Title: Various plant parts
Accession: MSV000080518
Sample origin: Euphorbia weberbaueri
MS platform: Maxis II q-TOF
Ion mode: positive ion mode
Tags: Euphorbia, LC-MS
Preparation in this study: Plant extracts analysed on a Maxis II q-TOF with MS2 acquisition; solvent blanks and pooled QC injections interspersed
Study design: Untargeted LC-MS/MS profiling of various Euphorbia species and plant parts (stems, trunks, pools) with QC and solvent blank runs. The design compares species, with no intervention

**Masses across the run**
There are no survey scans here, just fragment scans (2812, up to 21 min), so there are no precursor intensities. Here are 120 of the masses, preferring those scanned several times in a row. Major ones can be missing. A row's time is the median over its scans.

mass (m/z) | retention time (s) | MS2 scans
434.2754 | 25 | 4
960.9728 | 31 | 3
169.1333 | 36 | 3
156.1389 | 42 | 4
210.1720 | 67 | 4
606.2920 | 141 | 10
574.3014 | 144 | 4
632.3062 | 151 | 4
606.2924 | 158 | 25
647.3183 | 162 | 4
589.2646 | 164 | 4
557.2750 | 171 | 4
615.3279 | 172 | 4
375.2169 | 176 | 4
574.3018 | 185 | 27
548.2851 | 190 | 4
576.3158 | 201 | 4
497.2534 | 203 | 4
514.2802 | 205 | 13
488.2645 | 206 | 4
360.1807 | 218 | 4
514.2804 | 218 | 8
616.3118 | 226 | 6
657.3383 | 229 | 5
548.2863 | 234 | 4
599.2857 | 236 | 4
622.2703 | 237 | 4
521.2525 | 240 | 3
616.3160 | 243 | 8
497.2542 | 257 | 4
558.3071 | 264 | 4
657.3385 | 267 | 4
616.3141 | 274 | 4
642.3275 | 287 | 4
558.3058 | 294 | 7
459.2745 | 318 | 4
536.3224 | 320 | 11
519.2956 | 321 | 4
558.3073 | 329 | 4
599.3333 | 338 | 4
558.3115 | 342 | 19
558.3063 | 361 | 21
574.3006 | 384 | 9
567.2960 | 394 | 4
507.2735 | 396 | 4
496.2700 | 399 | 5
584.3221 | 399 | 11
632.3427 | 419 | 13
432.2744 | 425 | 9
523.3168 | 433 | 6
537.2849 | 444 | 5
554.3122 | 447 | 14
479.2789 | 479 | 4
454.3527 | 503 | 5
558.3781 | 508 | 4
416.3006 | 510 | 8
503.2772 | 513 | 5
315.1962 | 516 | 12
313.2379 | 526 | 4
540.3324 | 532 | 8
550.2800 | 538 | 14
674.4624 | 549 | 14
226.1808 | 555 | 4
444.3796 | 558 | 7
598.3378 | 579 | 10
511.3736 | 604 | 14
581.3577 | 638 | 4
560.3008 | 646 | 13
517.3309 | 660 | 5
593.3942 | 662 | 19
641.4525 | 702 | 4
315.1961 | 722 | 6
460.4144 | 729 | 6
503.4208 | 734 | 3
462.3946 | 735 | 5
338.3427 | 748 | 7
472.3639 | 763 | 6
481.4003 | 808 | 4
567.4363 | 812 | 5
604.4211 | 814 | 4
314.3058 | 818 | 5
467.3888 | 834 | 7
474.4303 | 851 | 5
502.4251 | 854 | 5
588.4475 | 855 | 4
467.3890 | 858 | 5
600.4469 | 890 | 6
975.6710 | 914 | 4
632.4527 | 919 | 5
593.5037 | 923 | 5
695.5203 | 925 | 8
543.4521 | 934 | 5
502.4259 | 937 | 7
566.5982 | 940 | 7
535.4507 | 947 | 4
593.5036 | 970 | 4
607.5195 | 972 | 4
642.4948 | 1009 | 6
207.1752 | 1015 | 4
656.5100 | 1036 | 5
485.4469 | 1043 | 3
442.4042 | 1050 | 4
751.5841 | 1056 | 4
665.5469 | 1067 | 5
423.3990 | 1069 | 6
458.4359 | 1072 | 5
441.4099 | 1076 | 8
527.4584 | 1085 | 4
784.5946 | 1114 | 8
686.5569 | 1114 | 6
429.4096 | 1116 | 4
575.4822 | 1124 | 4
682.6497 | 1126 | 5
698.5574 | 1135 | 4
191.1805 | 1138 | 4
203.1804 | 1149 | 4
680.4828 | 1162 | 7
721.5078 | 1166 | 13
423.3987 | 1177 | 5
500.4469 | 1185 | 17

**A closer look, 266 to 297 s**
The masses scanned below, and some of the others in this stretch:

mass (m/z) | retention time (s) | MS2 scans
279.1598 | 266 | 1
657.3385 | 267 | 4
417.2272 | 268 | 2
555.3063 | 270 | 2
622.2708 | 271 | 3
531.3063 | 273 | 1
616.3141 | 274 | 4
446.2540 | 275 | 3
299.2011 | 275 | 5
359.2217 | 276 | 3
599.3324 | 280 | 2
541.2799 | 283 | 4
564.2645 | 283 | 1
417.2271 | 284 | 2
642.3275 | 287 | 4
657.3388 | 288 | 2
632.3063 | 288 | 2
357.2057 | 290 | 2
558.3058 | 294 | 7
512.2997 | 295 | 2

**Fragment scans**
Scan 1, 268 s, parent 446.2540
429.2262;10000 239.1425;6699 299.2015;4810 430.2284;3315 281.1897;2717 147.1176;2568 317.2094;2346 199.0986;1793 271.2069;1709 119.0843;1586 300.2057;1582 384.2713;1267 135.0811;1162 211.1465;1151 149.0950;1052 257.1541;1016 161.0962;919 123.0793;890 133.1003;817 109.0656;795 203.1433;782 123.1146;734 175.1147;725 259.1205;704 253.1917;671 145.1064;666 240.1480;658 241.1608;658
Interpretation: C25H36NO6+; most likely C25H32O6 as [M+NH4]+. No structure assigned.
Peaks:
- m/z 109.0656 C7H9O+
- m/z 119.0843 C9H11+
- m/z 123.0793 C8H11O+
- m/z 133.1003 C10H13+
- m/z 135.0811 C9H11O+
- m/z 147.1176 C11H15+
- m/z 149.0950 C10H13O+
- m/z 161.0962 C11H13O+
- m/z 203.1433 C14H19O+
- m/z 211.1465 C16H19+
- m/z 239.1425 C17H19O+
- m/z 241.1608 C17H21O+
- m/z 253.1917 C19H25+
- m/z 257.1541 C17H21O2+
- m/z 271.2069 C19H27O+
- m/z 281.1897 C20H25O+
- m/z 299.2015 C20H27O2+
- m/z 317.2094 C20H29O3+
- m/z 429.2262 C25H33O6+ (loss of NH3)

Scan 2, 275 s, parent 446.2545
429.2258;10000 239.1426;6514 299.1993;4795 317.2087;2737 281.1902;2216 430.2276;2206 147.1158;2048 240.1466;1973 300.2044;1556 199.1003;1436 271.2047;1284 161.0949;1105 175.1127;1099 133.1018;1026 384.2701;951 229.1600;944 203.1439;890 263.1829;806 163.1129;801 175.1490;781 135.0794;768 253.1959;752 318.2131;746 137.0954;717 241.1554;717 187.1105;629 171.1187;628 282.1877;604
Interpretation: C25H36NO6+; most likely C25H32O6 as [M+NH4]+. No structure assigned.
Peaks:
- m/z 133.1018 C10H13+
- m/z 135.0794 C9H11O+
- m/z 137.0954 C9H13O+
- m/z 147.1158 C11H15+
- m/z 161.0949 C11H13O+
- m/z 163.1129 C11H15O+
- m/z 175.1127 C12H15O+
- m/z 175.1490 C13H19+
- m/z 187.1105 C13H15O+
- m/z 203.1439 C14H19O+
- m/z 229.1600 C16H21O+
- m/z 239.1426 C17H19O+
- m/z 241.1554 C17H21O+
- m/z 253.1959 C19H25+
- m/z 263.1829 C13H27O5+
- m/z 271.2047 C19H27O+
- m/z 281.1902 C20H25O+
- m/z 299.1993 C20H27O2+
- m/z 317.2087 C20H29O3+
- m/z 429.2258 C25H33O6+ (loss of NH3)

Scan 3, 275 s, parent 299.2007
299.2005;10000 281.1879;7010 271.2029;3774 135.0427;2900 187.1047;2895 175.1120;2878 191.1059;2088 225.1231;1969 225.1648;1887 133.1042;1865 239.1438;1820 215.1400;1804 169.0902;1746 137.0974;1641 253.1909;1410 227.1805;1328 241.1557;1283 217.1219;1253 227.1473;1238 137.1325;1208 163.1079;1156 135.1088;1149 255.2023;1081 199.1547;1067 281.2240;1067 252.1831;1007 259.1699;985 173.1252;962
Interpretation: Ion formula C20H27O2+; adduct and structure open.
Peaks:
- m/z 135.0427 C8H7O2+
- m/z 137.0974 C9H13O+
- m/z 137.1325 C10H17+
- m/z 175.1120 C12H15O+
- m/z 191.1059 C12H15O2+
- m/z 215.1400 C15H19O+ (loss of C5H8O)
- m/z 217.1219 C14H17O2+ (loss of C6H10)
- m/z 225.1648 C17H21+ (loss of C3H6O2)
- m/z 227.1805 C17H23+ (loss of C3H4O2)
- m/z 239.1438 C17H19O+ (loss of C3H8O)
- m/z 241.1557 C17H21O+ (loss of C3H6O)
- m/z 259.1699 C17H23O2+ (loss of C3H4)
- m/z 271.2029 C19H27O+ (loss of CO)
- m/z 281.1879 C20H25O+ (loss of H2O)
- m/z 299.2005 C20H27O2+ (precursor)

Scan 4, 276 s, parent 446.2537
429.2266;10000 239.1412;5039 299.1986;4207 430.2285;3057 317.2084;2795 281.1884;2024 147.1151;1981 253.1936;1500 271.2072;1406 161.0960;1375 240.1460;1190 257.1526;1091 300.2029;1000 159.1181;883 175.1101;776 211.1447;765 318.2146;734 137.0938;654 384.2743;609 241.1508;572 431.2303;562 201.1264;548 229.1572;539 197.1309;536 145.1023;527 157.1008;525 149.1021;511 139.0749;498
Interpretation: C25H36NO6+; most likely C25H32O6 as [M+NH4]+. No structure assigned.
Peaks:
- m/z 139.0749 C8H11O2+
- m/z 145.1023 C11H13+
- m/z 147.1151 C11H15+
- m/z 157.1008 C12H13+
- m/z 159.1181 C12H15+
- m/z 161.0960 C11H13O+
- m/z 175.1101 C12H15O+
- m/z 197.1309 C15H17+
- m/z 201.1264 C14H17O+
- m/z 229.1572 C16H21O+
- m/z 239.1412 C17H19O+
- m/z 253.1936 C19H25+
- m/z 257.1526 C17H21O2+
- m/z 271.2072 C19H27O+
- m/z 281.1884 C20H25O+
- m/z 299.1986 C20H27O2+
- m/z 317.2084 C20H29O3+
- m/z 429.2266 C25H33O6+ (loss of NH3)

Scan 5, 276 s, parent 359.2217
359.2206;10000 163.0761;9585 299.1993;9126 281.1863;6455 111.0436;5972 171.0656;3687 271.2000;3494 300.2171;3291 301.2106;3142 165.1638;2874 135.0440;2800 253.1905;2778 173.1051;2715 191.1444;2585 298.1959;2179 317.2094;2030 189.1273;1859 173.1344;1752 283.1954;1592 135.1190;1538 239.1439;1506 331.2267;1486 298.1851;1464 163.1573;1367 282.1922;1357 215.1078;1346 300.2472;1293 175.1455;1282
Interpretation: Ion formula C22H31O4+; adduct and structure open.
Peaks:
- m/z 111.0436 C6H7O2+
- m/z 135.0440 C8H7O2+
- m/z 163.0761 C10H11O2+
- m/z 165.1638 C12H21+
- m/z 171.0656 C8H11O4+
- m/z 189.1273 C13H17O+
- m/z 191.1444 C13H19O+
- m/z 215.1078 C14H15O2+
- m/z 239.1439 C17H19O+
- m/z 281.1863 C20H25O+ (loss of C2H6O3)
- m/z 299.1993 C20H27O2+ (loss of C2H4O2)
- m/z 317.2094 C20H29O3+ (loss of C2H2O)
- m/z 331.2267 C21H31O3+ (loss of CO)
- m/z 359.2206 C22H31O4+ (precursor)

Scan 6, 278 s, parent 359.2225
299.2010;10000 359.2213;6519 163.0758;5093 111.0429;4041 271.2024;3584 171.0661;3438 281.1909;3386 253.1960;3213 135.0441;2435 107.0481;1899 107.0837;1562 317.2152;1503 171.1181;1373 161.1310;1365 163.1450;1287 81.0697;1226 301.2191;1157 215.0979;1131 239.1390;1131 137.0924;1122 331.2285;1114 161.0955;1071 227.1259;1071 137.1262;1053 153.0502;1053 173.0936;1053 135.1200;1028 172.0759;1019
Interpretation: Best ion formula, uncertain: C22H31O4+.
Peaks:
- m/z 81.0697 C6H9+
- m/z 107.0481 C7H7O+
- m/z 107.0837 C8H11+
- m/z 111.0429 C6H7O2+
- m/z 135.0441 C8H7O2+
- m/z 161.0955 C11H13O+
- m/z 161.1310 C12H17+
- m/z 163.0758 C10H11O2+
- m/z 171.0661 C8H11O4+
- m/z 171.1181 C13H15+
- m/z 227.1259 C12H19O4+
- m/z 253.1960 C19H25+
- m/z 271.2024 C19H27O+ (loss of C3H4O3)
- m/z 281.1909 C20H25O+ (loss of C2H6O3)
- m/z 299.2010 C20H27O2+ (loss of C2H4O2)
- m/z 301.2191 C20H29O2+ (loss of C2H2O2)
- m/z 331.2285 C21H31O3+ (loss of CO)
- m/z 359.2213 C22H31O4+ (precursor)

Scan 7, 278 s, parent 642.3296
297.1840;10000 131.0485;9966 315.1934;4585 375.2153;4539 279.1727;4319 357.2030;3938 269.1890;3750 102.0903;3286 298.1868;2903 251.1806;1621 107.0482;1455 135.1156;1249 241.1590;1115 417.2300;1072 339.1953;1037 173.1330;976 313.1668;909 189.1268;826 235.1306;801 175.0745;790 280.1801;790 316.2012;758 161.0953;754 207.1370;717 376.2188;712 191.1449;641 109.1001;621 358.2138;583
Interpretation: Ion formula C35H48NO10+; adduct and structure open.
Peaks:
- m/z 107.0482 C7H7O+
- m/z 109.1001 C8H13+
- m/z 131.0485 C9H7O+
- m/z 135.1156 C10H15+
- m/z 161.0953 C11H13O+
- m/z 173.1330 C13H17+
- m/z 175.0745 C11H11O2+
- m/z 189.1268 C13H17O+
- m/z 207.1370 C13H19O2+
- m/z 235.1306 C14H19O3+
- m/z 241.1590 C17H21O+
- m/z 251.1806 C19H23+
- m/z 269.1890 C19H25O+
- m/z 279.1727 C20H23O+
- m/z 297.1840 C20H25O2+
- m/z 315.1934 C20H27O3+
- m/z 339.1953 C22H27O3+
- m/z 357.2030 C22H29O4+
- m/z 358.2138 C25H28NO+
- m/z 375.2153 C22H31O5+

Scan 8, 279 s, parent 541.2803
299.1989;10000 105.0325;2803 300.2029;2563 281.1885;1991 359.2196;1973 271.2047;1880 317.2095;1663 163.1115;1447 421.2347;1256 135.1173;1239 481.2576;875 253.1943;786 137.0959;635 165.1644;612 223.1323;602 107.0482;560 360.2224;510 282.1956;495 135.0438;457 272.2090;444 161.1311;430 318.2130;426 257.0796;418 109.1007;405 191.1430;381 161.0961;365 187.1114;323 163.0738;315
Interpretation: C31H41O8+; most likely C31H40O8 as [M+H]+. No structure assigned.
Peaks:
- m/z 105.0325 C7H5O+
- m/z 107.0482 C7H7O+
- m/z 109.1007 C8H13+
- m/z 135.0438 C8H7O2+
- m/z 135.1173 C10H15+
- m/z 137.0959 C9H13O+
- m/z 161.1311 C12H17+
- m/z 163.1115 C11H15O+
- m/z 165.1644 C12H21+
- m/z 223.1323 C13H19O3+
- m/z 253.1943 C19H25+
- m/z 257.0796 C15H13O4+
- m/z 271.2047 C19H27O+
- m/z 281.1885 C20H25O+
- m/z 299.1989 C20H27O2+
- m/z 317.2095 C20H29O3+
- m/z 359.2196 C22H31O4+
- m/z 421.2347 C27H33O4+
- m/z 481.2576 C29H37O6+ (loss of C2H4O2)

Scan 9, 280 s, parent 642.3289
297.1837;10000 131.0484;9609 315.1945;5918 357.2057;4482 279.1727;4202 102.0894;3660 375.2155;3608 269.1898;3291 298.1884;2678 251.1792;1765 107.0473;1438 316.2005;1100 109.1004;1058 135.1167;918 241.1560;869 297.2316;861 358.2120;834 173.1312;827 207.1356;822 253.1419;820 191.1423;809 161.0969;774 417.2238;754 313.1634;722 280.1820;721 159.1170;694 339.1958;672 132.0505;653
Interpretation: Ion formula C35H48NO10+; adduct and structure open.
Peaks:
- m/z 107.0473 C7H7O+
- m/z 109.1004 C8H13+
- m/z 131.0484 C9H7O+
- m/z 135.1167 C10H15+
- m/z 159.1170 C12H15+
- m/z 161.0969 C11H13O+
- m/z 173.1312 C13H17+
- m/z 191.1423 C13H19O+
- m/z 207.1356 C13H19O2+
- m/z 241.1560 C17H21O+
- m/z 251.1792 C19H23+
- m/z 253.1419 C14H21O4+
- m/z 269.1898 C19H25O+
- m/z 279.1727 C20H23O+
- m/z 297.1837 C20H25O2+
- m/z 313.1634 C16H25O6+
- m/z 315.1945 C20H27O3+
- m/z 339.1958 C22H27O3+
- m/z 357.2057 C22H29O4+
- m/z 375.2155 C22H31O5+
- m/z 417.2238 C24H33O6+

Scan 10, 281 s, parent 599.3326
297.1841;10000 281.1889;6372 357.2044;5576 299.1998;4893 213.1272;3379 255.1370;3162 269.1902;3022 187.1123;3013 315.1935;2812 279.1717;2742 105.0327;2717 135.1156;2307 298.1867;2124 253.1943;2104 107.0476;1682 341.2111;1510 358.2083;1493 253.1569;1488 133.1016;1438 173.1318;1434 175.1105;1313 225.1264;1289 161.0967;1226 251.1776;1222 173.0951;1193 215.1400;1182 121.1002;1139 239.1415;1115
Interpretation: Best ion formula, uncertain: C33H47N2O8+. This ion alone may not settle the call.
Peaks:
- m/z 105.0327 C7H5O+
- m/z 107.0476 C7H7O+
- m/z 121.1002 C9H13+
- m/z 133.1016 C10H13+
- m/z 135.1156 C10H15+
- m/z 161.0967 C11H13O+
- m/z 173.0951 C12H13O+
- m/z 173.1318 C13H17+
- m/z 175.1105 C12H15O+
- m/z 187.1123 C13H15O+
- m/z 213.1272 C15H17O+
- m/z 215.1400 C10H19N2O3+
- m/z 225.1264 C16H17O+
- m/z 239.1415 C17H19O+
- m/z 253.1943 C19H25+
- m/z 255.1370 C17H19O2+
- m/z 269.1902 C19H25O+
- m/z 281.1889 C20H25O+
- m/z 297.1841 C20H25O2+
- m/z 299.1998 C20H27O2+
- m/z 341.2111 C22H29O3+

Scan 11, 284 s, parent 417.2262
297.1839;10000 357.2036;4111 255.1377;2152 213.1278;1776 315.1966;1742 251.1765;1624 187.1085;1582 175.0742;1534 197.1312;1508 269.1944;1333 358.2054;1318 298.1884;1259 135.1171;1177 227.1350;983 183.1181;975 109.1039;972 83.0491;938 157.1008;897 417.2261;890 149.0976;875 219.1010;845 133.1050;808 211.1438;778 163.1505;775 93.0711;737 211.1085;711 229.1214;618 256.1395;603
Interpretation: C24H33O6+; most likely C24H32O6 as [M+H]+. No structure assigned. This scan alone may not settle the call.
Peaks:
- m/z 83.0491 C5H7O+
- m/z 93.0711 C7H9+
- m/z 135.1171 C10H15+
- m/z 149.0976 C10H13O+
- m/z 157.1008 C12H13+
- m/z 175.0742 C11H11O2+
- m/z 183.1181 C14H15+
- m/z 197.1312 C15H17+
- m/z 213.1278 C15H17O+
- m/z 219.1010 C13H15O3+
- m/z 229.1214 C15H17O2+
- m/z 251.1765 C19H23+
- m/z 255.1377 C17H19O2+
- m/z 297.1839 C20H25O2+
- m/z 315.1966 C20H27O3+
- m/z 357.2036 C22H29O4+ (loss of C2H4O2)
- m/z 417.2261 C24H33O6+ (precursor)

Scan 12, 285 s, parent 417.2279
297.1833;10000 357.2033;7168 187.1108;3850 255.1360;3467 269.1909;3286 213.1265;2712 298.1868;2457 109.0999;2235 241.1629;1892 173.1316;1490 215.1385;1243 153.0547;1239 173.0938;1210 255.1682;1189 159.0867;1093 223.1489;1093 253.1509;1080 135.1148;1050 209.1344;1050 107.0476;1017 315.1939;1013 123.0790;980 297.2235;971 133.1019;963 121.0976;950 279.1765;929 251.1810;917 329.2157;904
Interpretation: C24H33O6+; most likely C24H32O6 as [M+H]+. No structure assigned.
Peaks:
- m/z 107.0476 C7H7O+
- m/z 109.0999 C8H13+
- m/z 123.0790 C8H11O+
- m/z 133.1019 C10H13+
- m/z 135.1148 C10H15+
- m/z 153.0547 C8H9O3+
- m/z 173.0938 C12H13O+
- m/z 173.1316 C13H17+
- m/z 187.1108 C13H15O+
- m/z 209.1344 C16H17+
- m/z 213.1265 C15H17O+
- m/z 223.1489 C17H19+
- m/z 251.1810 C19H23+
- m/z 255.1360 C17H19O2+
- m/z 269.1909 C19H25O+
- m/z 297.1833 C20H25O2+
- m/z 297.2235 C21H29O+
- m/z 315.1939 C20H27O3+
- m/z 357.2033 C22H29O4+ (loss of C2H4O2)

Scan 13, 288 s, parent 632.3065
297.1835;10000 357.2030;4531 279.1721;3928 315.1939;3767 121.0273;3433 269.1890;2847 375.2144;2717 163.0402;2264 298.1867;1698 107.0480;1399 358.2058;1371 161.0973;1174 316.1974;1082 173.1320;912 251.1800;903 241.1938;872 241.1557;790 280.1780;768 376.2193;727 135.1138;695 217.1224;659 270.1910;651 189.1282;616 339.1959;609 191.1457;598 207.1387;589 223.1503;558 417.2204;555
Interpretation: C33H46NO11+; most likely C33H42O11 as [M+NH4]+. No structure assigned.
Peaks:
- m/z 107.0480 C7H7O+
- m/z 121.0273 C7H5O2+
- m/z 161.0973 C11H13O+
- m/z 163.0402 C9H7O3+
- m/z 173.1320 C13H17+
- m/z 189.1282 C13H17O+
- m/z 207.1387 C13H19O2+
- m/z 217.1224 C14H17O2+
- m/z 223.1503 C17H19+
- m/z 241.1557 C17H21O+
- m/z 241.1938 C18H25+
- m/z 251.1800 C19H23+
- m/z 269.1890 C19H25O+
- m/z 279.1721 C20H23O+
- m/z 297.1835 C20H25O2+
- m/z 315.1939 C20H27O3+
- m/z 339.1959 C22H27O3+
- m/z 357.2030 C22H29O4+
- m/z 375.2144 C22H31O5+

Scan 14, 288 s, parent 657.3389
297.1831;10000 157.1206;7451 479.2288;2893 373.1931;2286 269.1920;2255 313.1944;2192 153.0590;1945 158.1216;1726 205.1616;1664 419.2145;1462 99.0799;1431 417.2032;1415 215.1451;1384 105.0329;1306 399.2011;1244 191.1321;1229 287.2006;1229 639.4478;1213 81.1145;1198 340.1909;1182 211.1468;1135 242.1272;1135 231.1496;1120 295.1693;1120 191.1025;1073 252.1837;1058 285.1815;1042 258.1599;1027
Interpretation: Best ion formula, uncertain: C35H49N2O10+. This ion alone may not settle the call.
Peaks:
- m/z 99.0799 C6H11O+
- m/z 105.0329 C7H5O+
- m/z 157.1206 C9H17O2+
- m/z 191.1025 C7H15N2O4+
- m/z 211.1468 C16H19+
- m/z 215.1451 C15H19O+
- m/z 231.1496 C14H19N2O+
- m/z 269.1920 C19H25O+
- m/z 287.2006 C19H27O2+
- m/z 295.1693 C20H23O2+
- m/z 340.1909 C21H26NO3+
- m/z 419.2145 C22H31N2O6+
- m/z 479.2288 C25H35O9+

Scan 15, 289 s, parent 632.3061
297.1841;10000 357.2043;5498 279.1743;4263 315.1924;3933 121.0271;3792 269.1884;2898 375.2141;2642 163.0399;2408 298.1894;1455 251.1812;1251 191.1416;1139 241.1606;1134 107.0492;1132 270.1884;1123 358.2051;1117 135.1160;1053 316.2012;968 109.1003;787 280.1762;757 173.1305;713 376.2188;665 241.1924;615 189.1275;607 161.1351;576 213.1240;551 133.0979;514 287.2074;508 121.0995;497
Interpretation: C33H46NO11+; most likely C33H42O11 as [M+NH4]+. No structure assigned.
Peaks:
- m/z 107.0492 C7H7O+
- m/z 109.1003 C8H13+
- m/z 121.0271 C7H5O2+
- m/z 121.0995 C9H13+
- m/z 135.1160 C10H15+
- m/z 163.0399 C9H7O3+
- m/z 173.1305 C13H17+
- m/z 189.1275 C13H17O+
- m/z 191.1416 C13H19O+
- m/z 241.1606 C17H21O+
- m/z 241.1924 C18H25+
- m/z 251.1812 C19H23+
- m/z 269.1884 C19H25O+
- m/z 279.1743 C20H23O+
- m/z 297.1841 C20H25O2+
- m/z 315.1924 C20H27O3+
- m/z 357.2043 C22H29O4+
- m/z 375.2141 C22H31O5+

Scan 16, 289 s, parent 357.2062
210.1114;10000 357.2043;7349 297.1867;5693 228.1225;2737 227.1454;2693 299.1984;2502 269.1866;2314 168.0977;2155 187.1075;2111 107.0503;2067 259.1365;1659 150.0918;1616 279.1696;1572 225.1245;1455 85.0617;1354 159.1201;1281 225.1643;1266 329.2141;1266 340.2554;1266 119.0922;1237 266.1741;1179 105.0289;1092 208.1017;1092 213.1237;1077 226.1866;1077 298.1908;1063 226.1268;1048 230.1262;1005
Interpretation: Ion formula C22H29O4+; adduct and structure open. This scan alone may not settle the call. Some main peaks are unassigned, so the spectrum may be mixed.

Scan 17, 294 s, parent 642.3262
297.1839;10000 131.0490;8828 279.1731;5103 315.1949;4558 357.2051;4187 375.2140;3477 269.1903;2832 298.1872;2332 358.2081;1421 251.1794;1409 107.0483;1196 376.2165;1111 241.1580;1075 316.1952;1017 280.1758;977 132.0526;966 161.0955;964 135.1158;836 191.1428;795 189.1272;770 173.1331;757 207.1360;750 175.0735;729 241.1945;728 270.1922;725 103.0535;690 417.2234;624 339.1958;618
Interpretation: C35H48NO10+; most likely C35H44O10 as [M+NH4]+. No structure assigned.
Peaks:
- m/z 103.0535 C8H7+
- m/z 107.0483 C7H7O+
- m/z 131.0490 C9H7O+
- m/z 135.1158 C10H15+
- m/z 161.0955 C11H13O+
- m/z 173.1331 C13H17+
- m/z 175.0735 C11H11O2+
- m/z 189.1272 C13H17O+
- m/z 191.1428 C13H19O+
- m/z 207.1360 C13H19O2+
- m/z 241.1580 C17H21O+
- m/z 241.1945 C18H25+
- m/z 251.1794 C19H23+
- m/z 269.1903 C19H25O+
- m/z 279.1731 C20H23O+
- m/z 297.1839 C20H25O2+
- m/z 315.1949 C20H27O3+
- m/z 339.1958 C22H27O3+
- m/z 357.2051 C22H29O4+
- m/z 375.2140 C22H31O5+
- m/z 417.2234 C24H33O6+

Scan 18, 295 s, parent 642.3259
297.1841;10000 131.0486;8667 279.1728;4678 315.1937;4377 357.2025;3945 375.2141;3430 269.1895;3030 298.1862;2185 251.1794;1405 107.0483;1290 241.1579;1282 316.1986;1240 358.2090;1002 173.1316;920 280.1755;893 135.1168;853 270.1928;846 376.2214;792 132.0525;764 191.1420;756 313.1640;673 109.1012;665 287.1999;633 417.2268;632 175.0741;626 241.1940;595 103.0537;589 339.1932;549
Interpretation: C35H48NO10+; most likely C35H44O10 as [M+NH4]+. No structure assigned.
Peaks:
- m/z 103.0537 C8H7+
- m/z 107.0483 C7H7O+
- m/z 109.1012 C8H13+
- m/z 131.0486 C9H7O+
- m/z 135.1168 C10H15+
- m/z 173.1316 C13H17+
- m/z 175.0741 C11H11O2+
- m/z 191.1420 C13H19O+
- m/z 241.1579 C17H21O+
- m/z 241.1940 C18H25+
- m/z 251.1794 C19H23+
- m/z 269.1895 C19H25O+
- m/z 279.1728 C20H23O+
- m/z 287.1999 C19H27O2+
- m/z 297.1841 C20H25O2+
- m/z 313.1640 C16H25O6+
- m/z 315.1937 C20H27O3+
- m/z 339.1932 C22H27O3+
- m/z 357.2025 C22H29O4+
- m/z 358.2090 C14H32NO9+
- m/z 375.2141 C22H31O5+
- m/z 417.2268 C24H33O6+

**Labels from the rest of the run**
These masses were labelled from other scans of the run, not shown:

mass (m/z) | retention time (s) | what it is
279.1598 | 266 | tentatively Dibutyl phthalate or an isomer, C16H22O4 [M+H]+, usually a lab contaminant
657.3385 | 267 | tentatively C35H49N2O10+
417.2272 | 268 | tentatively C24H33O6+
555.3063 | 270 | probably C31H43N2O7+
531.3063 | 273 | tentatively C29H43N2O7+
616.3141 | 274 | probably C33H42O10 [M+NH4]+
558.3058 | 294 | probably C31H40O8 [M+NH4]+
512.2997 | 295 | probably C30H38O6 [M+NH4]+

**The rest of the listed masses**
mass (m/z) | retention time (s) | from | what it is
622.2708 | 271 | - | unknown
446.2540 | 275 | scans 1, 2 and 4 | probably C25H32O6 [M+NH4]+
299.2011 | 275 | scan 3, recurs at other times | C20H27O2+ (perhaps background, or a peak's tail)
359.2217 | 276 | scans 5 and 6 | C22H31O4+
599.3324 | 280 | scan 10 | tentatively C33H47N2O8+
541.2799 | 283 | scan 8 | probably C31H40O8 [M+H]+
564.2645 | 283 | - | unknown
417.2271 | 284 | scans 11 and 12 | probably C24H32O6 [M+H]+
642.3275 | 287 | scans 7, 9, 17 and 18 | probably C35H44O10 [M+NH4]+
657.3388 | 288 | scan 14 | tentatively C35H49N2O10+
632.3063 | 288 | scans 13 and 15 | probably C33H42O11 [M+NH4]+
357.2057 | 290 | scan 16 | probably C22H29O4+ (the spectrum may be mixed)